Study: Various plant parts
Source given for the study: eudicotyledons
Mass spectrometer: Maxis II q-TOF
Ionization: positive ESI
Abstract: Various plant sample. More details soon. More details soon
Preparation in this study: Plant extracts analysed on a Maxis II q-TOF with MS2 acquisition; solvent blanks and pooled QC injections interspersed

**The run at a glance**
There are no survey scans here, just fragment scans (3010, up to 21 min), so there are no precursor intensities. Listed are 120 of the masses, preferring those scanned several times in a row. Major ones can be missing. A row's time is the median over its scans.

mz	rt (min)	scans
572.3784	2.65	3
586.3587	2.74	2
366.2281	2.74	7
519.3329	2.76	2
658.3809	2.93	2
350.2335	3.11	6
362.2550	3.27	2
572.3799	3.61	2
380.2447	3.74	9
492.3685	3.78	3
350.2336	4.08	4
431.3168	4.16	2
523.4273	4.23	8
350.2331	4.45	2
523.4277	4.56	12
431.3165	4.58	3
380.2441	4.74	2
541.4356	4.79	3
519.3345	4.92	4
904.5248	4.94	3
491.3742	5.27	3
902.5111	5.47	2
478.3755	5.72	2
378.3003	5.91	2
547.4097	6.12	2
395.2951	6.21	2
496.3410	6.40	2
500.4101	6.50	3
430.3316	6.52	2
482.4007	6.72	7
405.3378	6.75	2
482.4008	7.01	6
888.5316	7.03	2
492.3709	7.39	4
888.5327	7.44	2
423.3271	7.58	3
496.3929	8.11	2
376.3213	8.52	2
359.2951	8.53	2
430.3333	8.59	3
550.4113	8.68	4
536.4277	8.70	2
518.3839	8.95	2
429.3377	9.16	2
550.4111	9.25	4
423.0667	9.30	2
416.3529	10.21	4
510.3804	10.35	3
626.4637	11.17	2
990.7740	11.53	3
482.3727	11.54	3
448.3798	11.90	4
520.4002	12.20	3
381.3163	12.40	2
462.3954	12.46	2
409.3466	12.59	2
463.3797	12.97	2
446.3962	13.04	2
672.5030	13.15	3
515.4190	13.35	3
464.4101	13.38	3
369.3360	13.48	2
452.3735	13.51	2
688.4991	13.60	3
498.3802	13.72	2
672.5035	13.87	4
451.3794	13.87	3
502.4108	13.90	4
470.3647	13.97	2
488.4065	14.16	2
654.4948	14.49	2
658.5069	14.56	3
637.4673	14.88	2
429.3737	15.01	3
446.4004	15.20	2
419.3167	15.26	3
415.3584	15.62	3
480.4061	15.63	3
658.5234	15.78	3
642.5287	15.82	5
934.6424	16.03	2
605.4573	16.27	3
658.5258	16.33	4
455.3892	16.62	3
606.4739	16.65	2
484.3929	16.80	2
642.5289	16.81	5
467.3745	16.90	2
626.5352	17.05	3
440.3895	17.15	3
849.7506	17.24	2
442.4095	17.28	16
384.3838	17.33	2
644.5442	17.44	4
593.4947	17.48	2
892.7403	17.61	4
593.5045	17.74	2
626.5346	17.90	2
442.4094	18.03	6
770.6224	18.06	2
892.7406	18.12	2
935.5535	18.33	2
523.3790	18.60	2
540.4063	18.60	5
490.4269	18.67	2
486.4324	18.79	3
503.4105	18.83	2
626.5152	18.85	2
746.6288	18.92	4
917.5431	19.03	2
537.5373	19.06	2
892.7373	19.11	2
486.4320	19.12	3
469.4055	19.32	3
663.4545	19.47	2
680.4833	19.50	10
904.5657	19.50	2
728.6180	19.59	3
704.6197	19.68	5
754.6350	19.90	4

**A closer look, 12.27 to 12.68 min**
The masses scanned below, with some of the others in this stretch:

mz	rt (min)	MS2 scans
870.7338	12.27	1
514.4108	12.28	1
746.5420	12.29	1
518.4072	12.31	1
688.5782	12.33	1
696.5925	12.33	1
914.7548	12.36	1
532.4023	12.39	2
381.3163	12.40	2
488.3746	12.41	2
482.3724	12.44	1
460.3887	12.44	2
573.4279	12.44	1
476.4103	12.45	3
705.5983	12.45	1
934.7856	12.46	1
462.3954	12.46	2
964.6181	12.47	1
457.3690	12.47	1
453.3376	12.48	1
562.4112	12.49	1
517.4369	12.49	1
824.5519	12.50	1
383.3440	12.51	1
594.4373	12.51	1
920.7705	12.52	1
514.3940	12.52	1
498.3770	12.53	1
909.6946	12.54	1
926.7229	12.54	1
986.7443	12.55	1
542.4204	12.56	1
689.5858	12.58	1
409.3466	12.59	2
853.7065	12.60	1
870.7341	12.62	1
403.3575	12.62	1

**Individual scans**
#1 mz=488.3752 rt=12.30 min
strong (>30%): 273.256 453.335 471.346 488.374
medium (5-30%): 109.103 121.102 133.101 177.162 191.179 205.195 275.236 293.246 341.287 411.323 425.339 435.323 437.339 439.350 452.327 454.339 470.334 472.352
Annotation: Likely formula C30H46O4 ([M+NH4]+, ion C30H50NO4+). A better scan would help confirm this. Confidence 0.91.
Fragment ions: 191.179 C14H23+; 205.195 C15H25+; 275.236 C19H31O+; 293.246 C19H33O2+; 411.323 C28H43O2+; 452.327 C30H44O3+•; 453.335 C30H45O3+; 471.346 C30H47O4+; 488.374 precursor

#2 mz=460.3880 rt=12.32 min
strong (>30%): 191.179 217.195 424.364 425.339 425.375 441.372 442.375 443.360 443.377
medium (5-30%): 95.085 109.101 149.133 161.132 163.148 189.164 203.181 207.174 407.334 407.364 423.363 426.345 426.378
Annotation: Ion formula probably C28H50N3O2+.

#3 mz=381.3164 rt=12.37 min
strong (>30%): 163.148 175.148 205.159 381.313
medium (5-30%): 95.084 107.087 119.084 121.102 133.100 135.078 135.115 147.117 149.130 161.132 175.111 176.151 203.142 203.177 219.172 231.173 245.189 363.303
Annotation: Ion formula probably C27H41O+. Confidence 0.72.
Fragment ions: 203.142 C14H19O+; 205.159 C14H21O+; 245.189 C17H25O+; 363.303 C27H39+; 381.313 precursor

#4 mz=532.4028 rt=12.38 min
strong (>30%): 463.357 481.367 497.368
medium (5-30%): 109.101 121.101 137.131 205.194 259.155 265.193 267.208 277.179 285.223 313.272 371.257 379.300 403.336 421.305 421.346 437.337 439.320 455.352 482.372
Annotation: Likely formula C32H50O5 ([M+NH4]+, ion C32H54NO5+).

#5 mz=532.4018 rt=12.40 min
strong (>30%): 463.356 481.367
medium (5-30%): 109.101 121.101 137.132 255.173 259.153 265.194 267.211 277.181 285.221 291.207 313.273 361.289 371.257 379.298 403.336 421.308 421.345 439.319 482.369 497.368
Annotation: Likely formula C32H50O5 ([M+NH4]+, ion C32H54NO5+).

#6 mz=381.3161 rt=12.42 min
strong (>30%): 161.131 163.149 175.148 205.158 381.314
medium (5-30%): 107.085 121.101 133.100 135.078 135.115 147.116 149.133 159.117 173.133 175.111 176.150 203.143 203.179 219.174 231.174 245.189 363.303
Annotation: Ion formula probably C27H41O+. Confidence 0.72.
Fragment ions: 107.085 C8H11+; 159.117 C12H15+; 173.133 C13H17+; 175.111 C12H15O+; 203.143 C14H19O+; 203.179 C15H23+; 205.158 C14H21O+; 219.174 C15H23O+; 231.174 C16H23O+; 245.189 C17H25O+; 363.303 C27H39+; 381.314 precursor

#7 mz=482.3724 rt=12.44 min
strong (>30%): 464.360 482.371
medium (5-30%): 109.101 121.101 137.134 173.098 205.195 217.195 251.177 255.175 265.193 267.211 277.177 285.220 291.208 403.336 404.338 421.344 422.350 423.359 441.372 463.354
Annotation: Ion formula probably C32H49O3+. The selected precursor is its M+1 isotope peak.

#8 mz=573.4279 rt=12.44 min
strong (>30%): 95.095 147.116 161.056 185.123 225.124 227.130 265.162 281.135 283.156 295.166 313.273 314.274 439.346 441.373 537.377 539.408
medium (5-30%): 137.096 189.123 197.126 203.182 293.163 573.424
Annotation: Ion formula probably C34H57N2O5+. Another ion of the same compound would help confirm this. Confidence 0.85.
Fragment ions: 137.096 C9H13O+; 161.056 C5H9N2O4+; 189.123 C8H17N2O3+; 225.124 C11H17N2O3+; 227.130 C15H17NO+•; 283.156 C18H21NO2+•; 293.163 C16H23NO4+•; 295.166 C15H23N2O4+; 313.273 C19H37O3+; 439.346 C29H45NO2+•; 441.373 C30H49O2+; 573.424 precursor

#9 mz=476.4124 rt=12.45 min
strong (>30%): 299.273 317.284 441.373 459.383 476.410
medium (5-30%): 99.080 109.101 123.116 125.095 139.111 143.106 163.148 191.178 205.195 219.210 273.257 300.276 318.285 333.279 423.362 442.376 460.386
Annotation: Likely formula C30H50O3 ([M+NH4]+, ion C30H54NO3+). Confidence 0.90.
Fragment ions: 99.080 C6H11O+; 109.101 C8H13+; 125.095 C8H13O+; 139.111 C9H15O+; 143.106 C8H15O2+; 205.195 C15H25+; 219.210 C16H27+; 273.257 C20H33+; 299.273 C22H35+; 317.284 C22H37O+; 333.279 C22H37O2+; 423.362 C30H47O+; 441.373 C30H49O2+; 459.383 C30H51O3+; 476.410 precursor

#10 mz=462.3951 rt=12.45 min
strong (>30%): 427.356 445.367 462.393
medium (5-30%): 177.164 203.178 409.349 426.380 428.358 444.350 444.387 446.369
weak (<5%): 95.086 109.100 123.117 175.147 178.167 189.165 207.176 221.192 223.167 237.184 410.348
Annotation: Likely formula C29H48O3 ([M+NH4]+, ion C29H52NO3+). A better scan would help confirm this. Confidence 0.90.
Fragment ions: 95.086 C7H11+; 177.164 C13H21+; 189.165 C14H21+; 237.184 C15H25O2+; 427.356 C29H47O2+; 445.367 C29H49O3+; 462.393 precursor

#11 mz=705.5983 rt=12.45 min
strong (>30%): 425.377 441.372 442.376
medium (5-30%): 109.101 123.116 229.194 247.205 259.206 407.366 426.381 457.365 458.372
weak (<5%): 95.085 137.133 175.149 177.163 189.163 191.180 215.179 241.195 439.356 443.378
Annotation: Low-mass fragments fit 109.101 C8H13+. No confident formula. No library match.

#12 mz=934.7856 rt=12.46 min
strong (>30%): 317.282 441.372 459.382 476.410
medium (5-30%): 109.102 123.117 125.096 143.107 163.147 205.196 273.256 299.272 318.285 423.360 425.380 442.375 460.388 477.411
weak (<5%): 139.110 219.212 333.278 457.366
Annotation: Low-mass fragments fit 143.107 C8H15O2+, 109.102 C8H13+. No confident formula. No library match.

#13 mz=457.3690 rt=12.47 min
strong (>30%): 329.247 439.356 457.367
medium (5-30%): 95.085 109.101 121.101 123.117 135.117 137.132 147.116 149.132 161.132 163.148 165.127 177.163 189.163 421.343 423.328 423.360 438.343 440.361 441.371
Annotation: Likely formula C30H48O3 ([M+H]+, ion C30H49O3+). Confidence 0.84.
Fragment ions: 95.085 C7H11+; 109.101 C8H13+; 137.132 C10H17+; 165.127 C11H17O+; 177.163 C13H21+; 189.163 C14H21+; 329.247 C22H33O2+; 423.328 C29H43O2+; 439.356 C30H47O2+; 457.367 precursor
Structure candidates for C30H48O3 [M+H]+, most likely first: Bryonolic acid, CC1(C(=O)O)CCC2(C)CCC3(C)C4=C(CCC3(C)C2C1)C1(C)CCC(O)C(C)(C)C1CC4 0.28; Trametenolic acid, CC(C)=CCCC(C(=O)O)C1CCC2(C)C3=C(CCC12C)C1(C)CCC(O)C(C)(C)C1CC3 0.17; Masticadienolic acid, CC(=CCCC(C)C1CCC2(C)C3=CCC4C(C)(C)C(O)CCC4(C)C3CCC12C)C(=O)O 0.15; other 0.40

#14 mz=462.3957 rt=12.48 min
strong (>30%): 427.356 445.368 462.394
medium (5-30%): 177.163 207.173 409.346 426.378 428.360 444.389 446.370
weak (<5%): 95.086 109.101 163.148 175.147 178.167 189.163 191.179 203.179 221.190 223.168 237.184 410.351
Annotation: The ion is C29H52NO3+. Confidence 1.00.
Fragment ions: 109.101 C8H13+; 177.163 C13H21+; 189.163 C14H21+; 203.179 C15H23+; 207.173 C14H23O+; 221.190 C15H25O+; 409.346 C29H45O+; 427.356 C29H47O2+; 445.368 C29H49O3+; 462.394 precursor

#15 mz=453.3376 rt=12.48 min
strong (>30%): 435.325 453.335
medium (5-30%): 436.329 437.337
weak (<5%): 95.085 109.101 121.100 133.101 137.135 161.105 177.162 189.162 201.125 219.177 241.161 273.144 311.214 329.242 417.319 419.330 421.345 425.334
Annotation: Likely formula C30H44O3 ([M+H]+, ion C30H45O3+). Confidence 0.70.
Fragment ions: 95.085 C7H11+; 109.101 C8H13+; 435.325 C30H43O2+; 453.335 precursor

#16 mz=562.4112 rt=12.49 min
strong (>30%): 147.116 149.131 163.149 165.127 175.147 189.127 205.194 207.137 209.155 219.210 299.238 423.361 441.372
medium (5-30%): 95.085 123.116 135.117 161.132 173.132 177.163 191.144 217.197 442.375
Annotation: Ion formula probably C33H56NO6+. Confidence 0.63.
Fragment ions: 95.085 C7H11+; 165.127 C11H17O+; 173.132 C13H17+; 177.163 C13H21+; 189.127 C13H17O+; 205.194 C15H25+; 207.137 C13H19O2+; 219.210 C16H27+; 299.238 C21H31O+; 423.361 C30H47O+; 441.372 C30H49O2+

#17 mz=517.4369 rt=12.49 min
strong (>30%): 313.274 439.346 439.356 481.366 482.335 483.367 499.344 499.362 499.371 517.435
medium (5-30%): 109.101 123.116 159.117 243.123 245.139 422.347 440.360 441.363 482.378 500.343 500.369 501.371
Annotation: Low-mass fragments fit 159.117 C12H15+, 109.101 C8H13+. No confident formula. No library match.

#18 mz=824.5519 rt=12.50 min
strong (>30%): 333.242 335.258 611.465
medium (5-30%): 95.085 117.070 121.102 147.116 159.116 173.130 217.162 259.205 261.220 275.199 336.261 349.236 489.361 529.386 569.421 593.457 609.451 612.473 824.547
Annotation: Low-mass fragments fit 117.070 C9H9+, 95.085 C7H11+. No confident formula. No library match.

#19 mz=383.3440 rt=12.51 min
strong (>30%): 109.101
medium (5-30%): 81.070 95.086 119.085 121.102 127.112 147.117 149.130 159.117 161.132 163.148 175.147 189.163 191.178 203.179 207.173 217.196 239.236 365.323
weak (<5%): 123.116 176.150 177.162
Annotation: Low-mass fragments fit 159.117 C12H15+, 127.112 C8H15O+, 119.085 C9H11+, 109.101 C8H13+, 95.086 C7H11+, 81.070 C6H9+. Tentative formulas, best first: C26H43N2+ 0.10. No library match.

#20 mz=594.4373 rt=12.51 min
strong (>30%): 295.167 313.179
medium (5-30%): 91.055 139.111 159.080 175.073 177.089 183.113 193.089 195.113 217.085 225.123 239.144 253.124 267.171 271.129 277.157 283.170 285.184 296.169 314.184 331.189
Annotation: The ion is C34H60NO7+.

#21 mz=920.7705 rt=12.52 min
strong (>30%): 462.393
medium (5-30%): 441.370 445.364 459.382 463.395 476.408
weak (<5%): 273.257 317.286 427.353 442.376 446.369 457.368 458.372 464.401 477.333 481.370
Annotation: Ion formula probably C59H102NO6+. Confidence 0.67.
Fragment ions: 441.370 C30H49O2+; 459.382 C30H51O3+; 462.393 C29H52NO3+; 476.408 C30H54NO3+

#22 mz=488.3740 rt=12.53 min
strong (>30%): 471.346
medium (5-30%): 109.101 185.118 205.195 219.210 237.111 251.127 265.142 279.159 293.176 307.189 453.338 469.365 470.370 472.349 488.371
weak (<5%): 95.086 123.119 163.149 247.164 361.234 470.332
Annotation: The ion is C30H50NO4+. Confidence 0.98.
Fragment ions: 95.086 C7H11+; 109.101 C8H13+; 185.118 C10H17O3+; 205.195 C15H25+; 219.210 C16H27+; 237.111 C13H17O4+; 251.127 C14H19O4+; 265.142 C15H21O4+; 279.159 C16H23O4+; 293.176 C17H25O4+; 307.189 C18H27O4+; 453.338 C30H45O3+; 471.346 C30H47O4+; 488.371 precursor

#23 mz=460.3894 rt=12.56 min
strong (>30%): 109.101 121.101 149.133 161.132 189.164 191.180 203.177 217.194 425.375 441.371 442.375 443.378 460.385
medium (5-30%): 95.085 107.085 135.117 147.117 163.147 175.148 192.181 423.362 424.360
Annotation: Low-mass fragments fit 109.101 C8H13+, 107.085 C8H11+, 95.085 C7H11+. No confident formula. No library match.

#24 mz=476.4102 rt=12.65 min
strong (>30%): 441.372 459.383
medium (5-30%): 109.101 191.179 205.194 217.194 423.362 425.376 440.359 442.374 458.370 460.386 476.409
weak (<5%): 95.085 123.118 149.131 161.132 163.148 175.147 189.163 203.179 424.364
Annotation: The ion is C30H54NO3+. Confidence 1.00.
Fragment ions: 95.085 C7H11+; 109.101 C8H13+; 189.163 C14H21+; 191.179 C14H23+; 203.179 C15H23+; 205.194 C15H25+; 217.194 C16H25+; 423.362 C30H47O+; 441.372 C30H49O2+; 459.383 C30H51O3+; 476.409 precursor

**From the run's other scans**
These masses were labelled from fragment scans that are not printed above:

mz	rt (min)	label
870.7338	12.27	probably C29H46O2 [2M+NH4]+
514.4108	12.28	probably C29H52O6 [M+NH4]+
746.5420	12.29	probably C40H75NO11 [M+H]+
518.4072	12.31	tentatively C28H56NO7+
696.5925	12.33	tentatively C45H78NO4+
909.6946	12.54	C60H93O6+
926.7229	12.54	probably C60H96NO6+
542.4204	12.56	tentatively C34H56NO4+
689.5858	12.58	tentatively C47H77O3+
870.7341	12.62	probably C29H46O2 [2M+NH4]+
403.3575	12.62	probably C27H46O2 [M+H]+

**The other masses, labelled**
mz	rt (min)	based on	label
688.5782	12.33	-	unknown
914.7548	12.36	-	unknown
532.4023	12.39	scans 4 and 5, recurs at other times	probably C32H50O5 [M+NH4]+ (perhaps background, or a peak's tail)
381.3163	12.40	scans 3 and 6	tentatively C27H41O+
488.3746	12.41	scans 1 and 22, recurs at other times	probably C30H46O4 [M+NH4]+ (perhaps background, or a peak's tail)
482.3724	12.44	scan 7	perhaps an isotope peak of C32H49O3+
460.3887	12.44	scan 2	tentatively C28H50N3O2+
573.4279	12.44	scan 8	tentatively C34H57N2O5+
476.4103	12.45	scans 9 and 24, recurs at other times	probably C30H50O3 [M+NH4]+ (perhaps background, or a peak's tail)
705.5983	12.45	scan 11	unknown
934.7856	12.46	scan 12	unknown
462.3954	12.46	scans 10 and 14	probably C29H48O3 [M+NH4]+
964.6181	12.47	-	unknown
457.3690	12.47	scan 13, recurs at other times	probably C30H48O3 [M+H]+ (perhaps background, or a peak's tail)
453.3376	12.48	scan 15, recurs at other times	probably C30H44O3 [M+H]+ (perhaps background, or a peak's tail)
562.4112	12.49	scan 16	tentatively C33H56NO6+
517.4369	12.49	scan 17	unknown
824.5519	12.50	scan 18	unknown
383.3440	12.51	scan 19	unknown
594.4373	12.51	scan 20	probably C34H60NO7+
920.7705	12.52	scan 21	tentatively C59H102NO6+
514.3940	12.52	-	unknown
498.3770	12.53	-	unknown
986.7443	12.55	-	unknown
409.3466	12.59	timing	probably [M+H-H2O]+ of the molecule that gives 870.7341 (C29H46O2)
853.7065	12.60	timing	probably [2M+H]+ of the molecule that gives 870.7341 (C29H46O2)

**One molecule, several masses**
- At 12.62 min, 3 masses probably come from one molecule, C29H46O2: 870.7341 [2M+NH4]+, 409.3466 [M+H-H2O]+ and 853.7065 [2M+H]+.